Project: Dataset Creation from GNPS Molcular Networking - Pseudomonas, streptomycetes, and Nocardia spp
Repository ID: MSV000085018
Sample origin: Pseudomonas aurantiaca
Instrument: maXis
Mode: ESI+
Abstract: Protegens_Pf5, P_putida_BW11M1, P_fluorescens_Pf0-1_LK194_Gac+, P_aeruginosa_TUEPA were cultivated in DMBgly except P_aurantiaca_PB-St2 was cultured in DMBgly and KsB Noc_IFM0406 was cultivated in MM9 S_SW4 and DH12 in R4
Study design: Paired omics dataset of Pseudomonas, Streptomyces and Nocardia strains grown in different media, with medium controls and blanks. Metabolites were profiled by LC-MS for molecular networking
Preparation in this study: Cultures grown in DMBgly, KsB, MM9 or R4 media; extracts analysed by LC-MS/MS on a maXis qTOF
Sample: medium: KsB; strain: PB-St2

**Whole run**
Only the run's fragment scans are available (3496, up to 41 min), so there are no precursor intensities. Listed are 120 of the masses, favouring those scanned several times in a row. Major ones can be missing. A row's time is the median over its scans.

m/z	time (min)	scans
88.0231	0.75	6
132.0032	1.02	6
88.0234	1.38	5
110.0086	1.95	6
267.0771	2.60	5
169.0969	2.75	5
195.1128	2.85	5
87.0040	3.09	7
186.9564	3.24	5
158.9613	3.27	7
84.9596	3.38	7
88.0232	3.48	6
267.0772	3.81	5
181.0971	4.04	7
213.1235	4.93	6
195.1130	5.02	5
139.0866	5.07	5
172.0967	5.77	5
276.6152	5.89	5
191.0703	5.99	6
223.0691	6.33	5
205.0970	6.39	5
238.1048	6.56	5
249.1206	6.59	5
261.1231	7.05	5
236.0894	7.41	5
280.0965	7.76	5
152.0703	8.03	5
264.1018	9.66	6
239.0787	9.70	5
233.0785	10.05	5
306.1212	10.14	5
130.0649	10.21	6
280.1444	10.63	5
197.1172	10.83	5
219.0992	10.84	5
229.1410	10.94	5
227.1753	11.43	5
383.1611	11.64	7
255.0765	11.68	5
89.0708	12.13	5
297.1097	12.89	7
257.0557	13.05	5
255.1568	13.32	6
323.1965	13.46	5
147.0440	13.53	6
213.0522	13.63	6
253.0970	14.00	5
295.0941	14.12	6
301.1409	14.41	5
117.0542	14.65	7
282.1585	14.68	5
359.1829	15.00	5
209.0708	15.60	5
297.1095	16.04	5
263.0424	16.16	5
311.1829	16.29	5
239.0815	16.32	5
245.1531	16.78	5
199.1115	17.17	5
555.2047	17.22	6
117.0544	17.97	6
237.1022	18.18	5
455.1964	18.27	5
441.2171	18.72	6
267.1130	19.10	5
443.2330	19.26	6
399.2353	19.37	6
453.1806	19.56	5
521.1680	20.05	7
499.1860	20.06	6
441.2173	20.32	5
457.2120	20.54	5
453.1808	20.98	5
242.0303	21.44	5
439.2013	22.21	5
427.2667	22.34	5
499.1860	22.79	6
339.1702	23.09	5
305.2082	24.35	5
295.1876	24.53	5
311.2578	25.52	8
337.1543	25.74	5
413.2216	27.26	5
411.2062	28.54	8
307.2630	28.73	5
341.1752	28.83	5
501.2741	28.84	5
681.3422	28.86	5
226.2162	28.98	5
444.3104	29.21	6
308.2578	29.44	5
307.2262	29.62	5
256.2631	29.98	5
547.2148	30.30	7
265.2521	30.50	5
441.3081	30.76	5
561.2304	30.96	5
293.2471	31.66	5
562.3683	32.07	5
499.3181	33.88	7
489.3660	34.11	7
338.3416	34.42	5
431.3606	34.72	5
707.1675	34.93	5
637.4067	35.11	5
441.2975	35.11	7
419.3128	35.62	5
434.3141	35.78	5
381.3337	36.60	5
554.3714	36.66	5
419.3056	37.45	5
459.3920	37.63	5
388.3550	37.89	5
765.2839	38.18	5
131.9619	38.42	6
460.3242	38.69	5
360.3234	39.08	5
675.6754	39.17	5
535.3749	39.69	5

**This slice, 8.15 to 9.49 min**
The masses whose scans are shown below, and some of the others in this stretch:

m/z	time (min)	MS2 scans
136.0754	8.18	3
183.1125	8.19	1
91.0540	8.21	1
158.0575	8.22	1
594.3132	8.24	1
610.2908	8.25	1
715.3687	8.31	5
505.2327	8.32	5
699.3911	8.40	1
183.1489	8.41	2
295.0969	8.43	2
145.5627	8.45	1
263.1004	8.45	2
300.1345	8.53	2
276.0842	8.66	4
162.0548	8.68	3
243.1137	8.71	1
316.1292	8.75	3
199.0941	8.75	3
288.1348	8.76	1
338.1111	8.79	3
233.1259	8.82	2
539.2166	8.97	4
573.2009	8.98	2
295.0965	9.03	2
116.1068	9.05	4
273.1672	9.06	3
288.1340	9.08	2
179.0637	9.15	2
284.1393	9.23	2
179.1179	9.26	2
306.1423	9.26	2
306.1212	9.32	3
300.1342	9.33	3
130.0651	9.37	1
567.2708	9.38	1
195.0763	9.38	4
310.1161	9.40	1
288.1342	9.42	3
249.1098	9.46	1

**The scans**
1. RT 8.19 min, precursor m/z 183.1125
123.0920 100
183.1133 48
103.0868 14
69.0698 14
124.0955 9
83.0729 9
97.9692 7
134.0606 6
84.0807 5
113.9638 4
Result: Ion formula C9H15N2O2+; adduct and structure open.
Fragment ions:
  183.1133: C9H15N2O2+ precursor
  134.0606: C8H8NO+
  123.0920: C7H11N2+ (C2H4O2 lost)
  103.0868: C4H11N2O+ (C5H4O lost)
  84.0807: C5H10N+ (C4H5NO2 lost)
  69.0698: C5H9+

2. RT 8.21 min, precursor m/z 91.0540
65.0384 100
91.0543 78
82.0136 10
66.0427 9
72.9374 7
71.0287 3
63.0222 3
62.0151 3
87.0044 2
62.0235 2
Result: Ion formula C7H7+; adduct and structure open. May be an in-source fragment.
Fragment ions:
  91.0543: C7H7+ precursor
  65.0384: C5H5+ (C2H2 lost)

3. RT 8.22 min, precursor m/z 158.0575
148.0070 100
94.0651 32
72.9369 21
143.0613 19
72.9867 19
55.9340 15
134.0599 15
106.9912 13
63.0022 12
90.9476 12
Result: Ion formula C8H9NNaO+; adduct and structure open. This ion alone may not settle the call. Much of the strong signal is not assigned to this ion.

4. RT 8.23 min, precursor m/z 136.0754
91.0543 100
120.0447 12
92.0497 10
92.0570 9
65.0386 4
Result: Ion formula C8H10NO+; adduct and structure open.
Fragment ions:
  120.0447: C7H6NO+ (CH4 lost)
  92.0497: C6H6N+ (C2H4O lost)
  91.0543: C7H7+ (CH3NO lost)

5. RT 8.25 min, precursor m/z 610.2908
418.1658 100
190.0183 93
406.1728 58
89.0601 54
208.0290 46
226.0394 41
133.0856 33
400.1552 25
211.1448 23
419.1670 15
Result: Ion formula probably C36H40N3O6+.

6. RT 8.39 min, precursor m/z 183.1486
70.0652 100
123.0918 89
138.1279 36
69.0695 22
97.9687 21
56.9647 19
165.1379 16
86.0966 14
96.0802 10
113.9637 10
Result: Likely formula C10H18N2O ([M+H]+, ion C10H19N2O+).
Fragment ions:
  138.1279: C9H16N+ (CH3NO lost)
  123.0918: C7H11N2+ (C3H8O lost)
  96.0802: C6H10N+ (C4H9NO lost)
  86.0966: C5H12N+ (C5H7NO lost)
  70.0652: C4H8N+
  69.0695: C5H9+

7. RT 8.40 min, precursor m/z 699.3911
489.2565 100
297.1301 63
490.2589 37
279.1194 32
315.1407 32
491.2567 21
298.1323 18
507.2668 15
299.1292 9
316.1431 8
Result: Formula candidates: C41H52FN4O5+, score 0.41.

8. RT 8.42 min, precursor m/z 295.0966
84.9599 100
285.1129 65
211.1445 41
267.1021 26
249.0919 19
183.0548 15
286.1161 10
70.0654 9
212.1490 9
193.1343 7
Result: Precursor loses CO to 267.1021, CH2O2 to 249.0919. Fragments with one fitting formula: 70.0654 C4H8N+.

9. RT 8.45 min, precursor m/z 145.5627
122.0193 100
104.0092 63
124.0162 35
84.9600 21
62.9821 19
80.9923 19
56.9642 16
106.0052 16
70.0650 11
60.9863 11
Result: Unknown.

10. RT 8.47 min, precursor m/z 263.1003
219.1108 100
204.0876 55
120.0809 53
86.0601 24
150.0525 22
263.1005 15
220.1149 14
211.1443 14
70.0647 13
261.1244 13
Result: Ion formula probably C11H16N2NaO4+.
Fragment ions:
  263.1005: C11H16N2NaO4+ precursor
  219.1108: C10H16N2NaO2+ (CO2 lost)
  204.0876: C9H13N2NaO2+•
  150.0525: C6H9NNaO2+
  120.0809: C8H10N+
  86.0601: C4H8NO+
  70.0647: C4H8N+

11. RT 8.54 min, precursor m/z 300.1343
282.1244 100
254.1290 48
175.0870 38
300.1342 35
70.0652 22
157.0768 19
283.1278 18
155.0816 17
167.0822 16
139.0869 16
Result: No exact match. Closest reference: a known compound, CC(C)CC1NC(=O)C2CC3(O)c4ccccc4NC3N2C1=O ([M+H]+ 316.1656), shifted by -16.0313 (-CH4). 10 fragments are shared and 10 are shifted. Likely C16H17N3O3, observed as [M+H]+. Treat the relationship as a lead only.
Fragment ions:
  300.1342: C16H18N3O3+ precursor
  282.1244: C16H16N3O2+ (H2O lost)
  254.1290: C15H16N3O+ (CH2O2 lost)
  175.0870: C10H11N2O+
  167.0822: C8H11N2O2+
  157.0768: C10H9N2+
  155.0816: C7H11N2O2+
  139.0869: C7H11N2O+
  70.0652: C4H8N+

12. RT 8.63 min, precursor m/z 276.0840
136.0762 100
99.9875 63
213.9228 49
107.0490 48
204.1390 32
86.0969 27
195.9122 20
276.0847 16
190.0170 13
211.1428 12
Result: Fragments with one fitting formula: 136.0762 C8H10NO+, 86.0969 C5H12N+.

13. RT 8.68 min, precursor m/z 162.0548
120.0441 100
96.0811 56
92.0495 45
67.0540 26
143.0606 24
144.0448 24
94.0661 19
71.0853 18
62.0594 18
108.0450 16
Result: Likely formula C9H7NO2 ([M+H]+, ion C9H8NO2+).

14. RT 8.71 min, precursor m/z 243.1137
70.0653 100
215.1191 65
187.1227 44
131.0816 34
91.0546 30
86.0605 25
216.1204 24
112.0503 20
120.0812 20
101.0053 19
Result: Ion formula probably C14H15N2O2+. This scan alone may not settle the call.
Fragment ions:
  215.1191: C13H15N2O+ (CO lost)
  187.1227: C12H15N2+ (C2O2 lost)
  120.0812: C8H10N+
  91.0546: C7H7+
  86.0605: C4H8NO+
  70.0653: C4H8N+
Candidates, with the chance of each:
  O=C1NC(=Cc2ccccc2)C(=O)N2CCCC12 as [M+H]+: 0.22
  cyclo(-L-Phe-D-6-Hyp), O=C1C(Cc2ccccc2)N=C(O)C2(O)CCCN12 as [M+H-H2O]+: 0.05
  O=C1NC(C(O)c2ccccc2)C(=O)N2CCCC12 as [M+H-H2O]+: 0.03
  other: 0.70

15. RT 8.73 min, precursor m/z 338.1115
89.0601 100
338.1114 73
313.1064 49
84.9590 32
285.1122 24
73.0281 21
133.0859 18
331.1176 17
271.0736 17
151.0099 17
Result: Ion formula C16H17N3NaO4+; adduct and structure open. This ion alone may not settle the call.

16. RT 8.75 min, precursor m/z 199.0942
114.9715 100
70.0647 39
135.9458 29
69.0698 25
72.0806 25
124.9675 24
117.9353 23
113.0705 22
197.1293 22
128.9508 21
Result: Fragments with one fitting formula: 70.0647 C4H8N+, 69.0698 C5H9+.

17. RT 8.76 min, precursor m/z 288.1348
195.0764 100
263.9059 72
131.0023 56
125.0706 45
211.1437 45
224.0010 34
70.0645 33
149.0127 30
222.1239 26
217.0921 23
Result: Unassigned.

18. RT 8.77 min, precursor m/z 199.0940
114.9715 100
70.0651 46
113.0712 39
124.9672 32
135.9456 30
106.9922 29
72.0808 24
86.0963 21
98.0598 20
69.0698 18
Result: Fragments with one fitting formula: 70.0651 C4H8N+, 69.0698 C5H9+.

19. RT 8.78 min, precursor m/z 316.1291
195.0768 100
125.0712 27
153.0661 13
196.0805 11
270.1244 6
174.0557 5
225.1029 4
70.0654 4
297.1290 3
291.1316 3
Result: Likely formula C16H17N3O4 ([M+H]+, ion C16H18N3O4+).
Fragment ions:
  270.1244: C15H16N3O2+ (CH2O2 lost)
  225.1029: C14H13N2O+ (C2H5NO3 lost)
  195.0768: C9H11N2O3+
  174.0557: C10H8NO2+
  153.0661: C7H9N2O2+
  125.0712: C6H9N2O+
Candidates for C16H17N3O4 [M+H]+, with the chance of each:
  Asperochramide D, O=C1NC(CC2(O)C(=O)Nc3ccccc32)C(=O)N2CCCC12: 0.08
  O=CNc1ccccc1C(=O)CC1NC(=O)C2CCCN2C1=O (in silico): 0.04
  other: 0.88

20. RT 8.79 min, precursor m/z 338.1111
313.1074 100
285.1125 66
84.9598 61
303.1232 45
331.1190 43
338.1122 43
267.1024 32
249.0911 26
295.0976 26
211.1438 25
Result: Appears at about the same time as scan 19, and together they fit one molecule, C16H17N3O4, as [M+H]+ there and [M+Na]+ here. That would make the ion C16H17N3NaO4+.

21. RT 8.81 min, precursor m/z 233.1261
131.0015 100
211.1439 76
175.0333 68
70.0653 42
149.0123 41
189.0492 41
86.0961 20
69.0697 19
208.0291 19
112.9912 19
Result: Ion formula C11H18N2NaO2+; adduct and structure open. This ion alone may not settle the call. Much of the strong signal is not assigned to this ion.

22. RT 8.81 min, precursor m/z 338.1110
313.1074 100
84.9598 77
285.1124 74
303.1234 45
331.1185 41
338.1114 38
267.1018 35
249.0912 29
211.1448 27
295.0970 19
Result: Elutes with scan 19, and together they fit one molecule, C16H17N3O4, as [M+H]+ there and [M+Na]+ here. The ion is then C16H17N3NaO4+.

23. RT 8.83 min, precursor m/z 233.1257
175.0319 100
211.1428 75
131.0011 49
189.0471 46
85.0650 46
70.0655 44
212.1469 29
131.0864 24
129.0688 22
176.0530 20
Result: Ion formula C11H18N2NaO2+; adduct and structure open. This ion alone may not settle the call. Much of the strong signal is not assigned to this ion.

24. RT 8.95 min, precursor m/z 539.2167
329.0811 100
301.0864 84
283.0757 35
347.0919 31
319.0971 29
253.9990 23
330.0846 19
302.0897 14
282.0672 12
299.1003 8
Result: Formula candidates: C24H35N4O8S+, score 0.09.

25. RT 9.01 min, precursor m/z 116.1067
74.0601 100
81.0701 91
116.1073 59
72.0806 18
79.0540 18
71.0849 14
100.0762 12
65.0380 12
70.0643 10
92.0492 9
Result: Ion formula C6H14NO+; adduct and structure open.
Fragment ions:
  116.1073: C6H14NO+ precursor
  100.0762: C5H10NO+ (CH4 lost)
  81.0701: C6H9+ (H2O + NH3 lost)
  74.0601: C3H8NO+ (C3H6 lost)
  72.0806: C4H10N+ (C2H4O lost)
  71.0849: C5H11+ (CH3NO lost)
  70.0643: C4H8N+ (C2H6O lost)

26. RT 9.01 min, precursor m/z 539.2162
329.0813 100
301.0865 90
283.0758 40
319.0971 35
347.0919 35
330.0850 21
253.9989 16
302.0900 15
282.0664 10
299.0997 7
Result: Formula candidates: C24H35N4O8S+, score 0.09.

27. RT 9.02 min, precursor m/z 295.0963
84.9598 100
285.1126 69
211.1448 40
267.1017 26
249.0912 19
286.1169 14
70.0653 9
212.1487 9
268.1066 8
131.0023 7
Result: Precursor loses CO to 267.1017, CH2O2 to 249.0912. Fragments with one fitting formula: 70.0653 C4H8N+.

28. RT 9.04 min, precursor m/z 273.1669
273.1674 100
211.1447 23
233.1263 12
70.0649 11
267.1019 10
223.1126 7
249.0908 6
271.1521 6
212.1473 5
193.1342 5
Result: Fragments with one fitting formula: 70.0649 C4H8N+.

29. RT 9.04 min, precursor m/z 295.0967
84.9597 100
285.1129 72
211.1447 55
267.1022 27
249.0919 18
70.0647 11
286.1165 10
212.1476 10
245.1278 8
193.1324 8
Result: Precursor loses CO to 267.1022, CH2O2 to 249.0919. Fragments with one fitting formula: 70.0647 C4H8N+.

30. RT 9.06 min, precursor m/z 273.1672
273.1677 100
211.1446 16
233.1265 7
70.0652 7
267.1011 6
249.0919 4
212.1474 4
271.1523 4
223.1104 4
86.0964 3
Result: Fragments with one fitting formula: 86.0964 C5H12N+, 70.0652 C4H8N+.

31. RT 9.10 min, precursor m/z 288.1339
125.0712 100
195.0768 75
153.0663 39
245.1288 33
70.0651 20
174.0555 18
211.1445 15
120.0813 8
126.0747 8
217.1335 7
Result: Ion formula C15H18N3O3+; adduct and structure open.
Fragment ions:
  245.1288: C14H17N2O2+ (HNCO lost)
  217.1335: C13H17N2O+ (C2HNO2 lost)
  195.0768: C9H11N2O3+ (C6H7N lost)
  174.0555: C10H8NO2+
  153.0663: C7H9N2O2+
  125.0712: C6H9N2O+
  120.0813: C8H10N+
  70.0651: C4H8N+

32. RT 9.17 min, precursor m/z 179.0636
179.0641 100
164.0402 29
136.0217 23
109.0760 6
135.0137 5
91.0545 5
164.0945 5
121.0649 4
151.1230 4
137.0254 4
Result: Ion formula probably C9H11N2S+. The call may need more than this one scan.
Fragment ions:
  179.0641: C9H11N2S+ precursor
  164.0402: C8H8N2S+•
  136.0217: C7H6NS+ (C2H5N lost)
  135.0137: C7H5NS+•
  109.0760: C6H9N2+ (C3H2S lost)
  91.0545: C7H7+ (C2H4N2S lost)
Candidates for C9H10N2S [M+H]+, with the chance of each:
  N,N-dimethyl-1,3-benzothiazol-2-amine, CN(C)c1nc2ccccc2s1: 0.47
  other: 0.53

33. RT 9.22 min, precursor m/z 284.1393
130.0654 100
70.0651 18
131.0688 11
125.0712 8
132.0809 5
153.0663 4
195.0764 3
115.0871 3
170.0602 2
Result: [M+H]+ of cyclo(L-Trp-L-Pro) (C16H17N3O2); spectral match. O=C1NC(Cc2c[nH]c3ccccc23)C(=O)N2CCCC12. Belongs to Organic acids and derivatives > Carboxylic acids and derivatives.
Fragment ions:
  170.0602: C11H8NO+
  153.0663: C7H9N2O2+ (*C1NC(=O)C2CCCN2C1=O)
  132.0809: C9H10N+ (*Cc1c[nH]c2ccccc12)
  130.0654: C9H8N+ indolylmethyl (quinolinium)
  125.0712: C6H9N2O+
  115.0871: C5H11N2O+

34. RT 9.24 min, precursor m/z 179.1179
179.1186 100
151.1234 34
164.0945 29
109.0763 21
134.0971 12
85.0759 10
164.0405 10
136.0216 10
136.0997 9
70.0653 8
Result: Ion formula C10H15N2O+; adduct and structure open.
Fragment ions:
  179.1186: C10H15N2O+ precursor
  164.0945: C9H12N2O+•
  151.1234: C9H15N2+ (CO lost)
  136.0997: C8H12N2+•
  134.0971: C9H12N+ (CH3NO lost)
  109.0763: C6H9N2+ (C4H6O lost)
  85.0759: C4H9N2+ (C6H6O lost)
  70.0653: C4H8N+

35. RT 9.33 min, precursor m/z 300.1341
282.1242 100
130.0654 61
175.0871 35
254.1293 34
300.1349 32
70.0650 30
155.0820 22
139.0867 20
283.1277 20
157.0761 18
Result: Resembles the [M+H]+ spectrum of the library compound (CC(C)CC1NC(=O)C2CC3(O)c4ccccc4NC3N2C1=O, m/z 316.1656); the precursor differs by -CH4. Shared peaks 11, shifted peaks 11. Formula C16H17N3O3, [M+H]+. The formula is firmer than the structure.
Fragment ions:
  300.1349: C16H18N3O3+ precursor
  282.1242: C16H16N3O2+ (H2O lost)
  254.1293: C15H16N3O+ (CH2O2 lost)
  175.0871: C10H11N2O+
  157.0761: C10H9N2+
  155.0820: C7H11N2O2+
  139.0867: C7H11N2O+
  130.0654: C9H8N+
  70.0650: C4H8N+

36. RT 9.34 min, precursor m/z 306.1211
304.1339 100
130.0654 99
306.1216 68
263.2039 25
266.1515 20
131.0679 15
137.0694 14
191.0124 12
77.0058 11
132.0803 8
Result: Ion formula C16H17N3NaO2+; adduct and structure open. This ion alone may not settle the call.

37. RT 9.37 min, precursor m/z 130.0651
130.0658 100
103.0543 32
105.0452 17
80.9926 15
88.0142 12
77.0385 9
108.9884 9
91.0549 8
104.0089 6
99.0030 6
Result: Ion formula C9H8N+; adduct and structure open. May be an in-source fragment.

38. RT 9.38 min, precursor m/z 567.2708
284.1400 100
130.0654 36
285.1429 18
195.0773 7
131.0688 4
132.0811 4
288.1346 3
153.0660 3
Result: Ion formula C32H35N6O4+; adduct and structure open. Likely class: Carboxylic acids and derivatives.
Fragment ions:
  284.1400: C16H18N3O2+
  195.0773: C9H11N2O3+
  132.0811: C9H10N+
  130.0654: C9H8N+

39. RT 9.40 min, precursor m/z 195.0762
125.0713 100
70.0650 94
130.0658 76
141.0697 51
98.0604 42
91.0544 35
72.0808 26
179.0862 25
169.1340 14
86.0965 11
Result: Ion formula C9H11N2O3+; adduct and structure open.
Fragment ions:
  125.0713: C6H9N2O+ (C3H2O2 lost)
  98.0604: C5H8NO+ (C4H3NO2 lost)
  91.0544: C7H7+
  70.0650: C4H8N+
Candidates for C9H12N2O4 [M+H-H2O]+, with the chance of each:
  O=C(O)CC1NC(=O)C2CCCN2C1=O: 0.24
  other: 0.76

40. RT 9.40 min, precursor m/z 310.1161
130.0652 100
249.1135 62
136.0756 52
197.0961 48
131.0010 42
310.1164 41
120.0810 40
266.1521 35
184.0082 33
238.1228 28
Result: Ion formula C15H17N3NaO3+; adduct and structure open. This ion alone may not settle the call.

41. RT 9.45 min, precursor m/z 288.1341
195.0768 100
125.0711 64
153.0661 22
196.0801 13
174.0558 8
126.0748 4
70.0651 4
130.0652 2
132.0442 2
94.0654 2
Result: Ion formula C15H18N3O3+; adduct and structure open.
Fragment ions:
  195.0768: C9H11N2O3+ (C6H7N lost)
  174.0558: C10H8NO2+
  153.0661: C7H9N2O2+
  125.0711: C6H9N2O+

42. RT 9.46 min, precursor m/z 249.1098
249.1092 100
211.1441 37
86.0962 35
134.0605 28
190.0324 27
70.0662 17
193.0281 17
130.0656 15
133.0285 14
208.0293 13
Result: Fragments with one fitting formula: 130.0656 C9H8N+, 86.0962 C5H12N+.

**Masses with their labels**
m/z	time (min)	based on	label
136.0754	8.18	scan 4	C8H10NO+
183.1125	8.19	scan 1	C9H15N2O2+
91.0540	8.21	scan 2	probably C7H7+
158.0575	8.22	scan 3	probably C8H9NNaO+ (the spectrum may be mixed)
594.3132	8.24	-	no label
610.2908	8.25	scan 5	tentatively C36H40N3O6+
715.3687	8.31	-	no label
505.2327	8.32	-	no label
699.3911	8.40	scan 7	no label
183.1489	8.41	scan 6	probably C10H18N2O [M+H]+
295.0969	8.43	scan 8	no label
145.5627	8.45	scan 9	no label
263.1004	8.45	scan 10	tentatively C11H16N2NaO4+
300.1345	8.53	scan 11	probably C16H17N3O3 [M+H]+
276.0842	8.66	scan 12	no label
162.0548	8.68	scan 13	probably C9H7NO2 [M+H]+
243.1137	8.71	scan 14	tentatively C14H15N2O2+
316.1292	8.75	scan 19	probably C16H17N3O4 [M+H]+
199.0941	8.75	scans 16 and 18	no label
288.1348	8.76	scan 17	no label
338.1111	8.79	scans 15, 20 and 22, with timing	probably [M+Na]+ of the molecule that gives 316.1292 (C16H17N3O4)
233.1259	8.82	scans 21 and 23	probably C11H18N2NaO2+ (the spectrum may be mixed)
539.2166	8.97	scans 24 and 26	no label
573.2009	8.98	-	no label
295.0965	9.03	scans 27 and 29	no label
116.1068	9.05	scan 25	C6H14NO+
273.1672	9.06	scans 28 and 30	no label
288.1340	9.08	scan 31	C15H18N3O3+
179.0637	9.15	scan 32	tentatively C9H11N2S+
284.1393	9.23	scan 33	putatively cyclo(L-Trp-L-Pro), C16H17N3O2 [M+H]+
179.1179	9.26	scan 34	C10H15N2O+
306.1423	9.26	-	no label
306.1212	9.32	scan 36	probably C16H17N3NaO2+
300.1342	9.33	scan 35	probably C16H17N3O3 [M+H]+
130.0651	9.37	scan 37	probably C9H8N+
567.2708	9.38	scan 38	C32H35N6O4+
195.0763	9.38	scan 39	C9H11N2O3+
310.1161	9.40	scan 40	probably C15H17N3NaO3+
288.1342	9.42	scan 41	C15H18N3O3+
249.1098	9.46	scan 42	no label

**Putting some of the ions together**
- At 8.75 min, 2 masses probably come from one molecule, C16H17N3O4: 316.1292 [M+H]+ and 338.1111 [M+Na]+.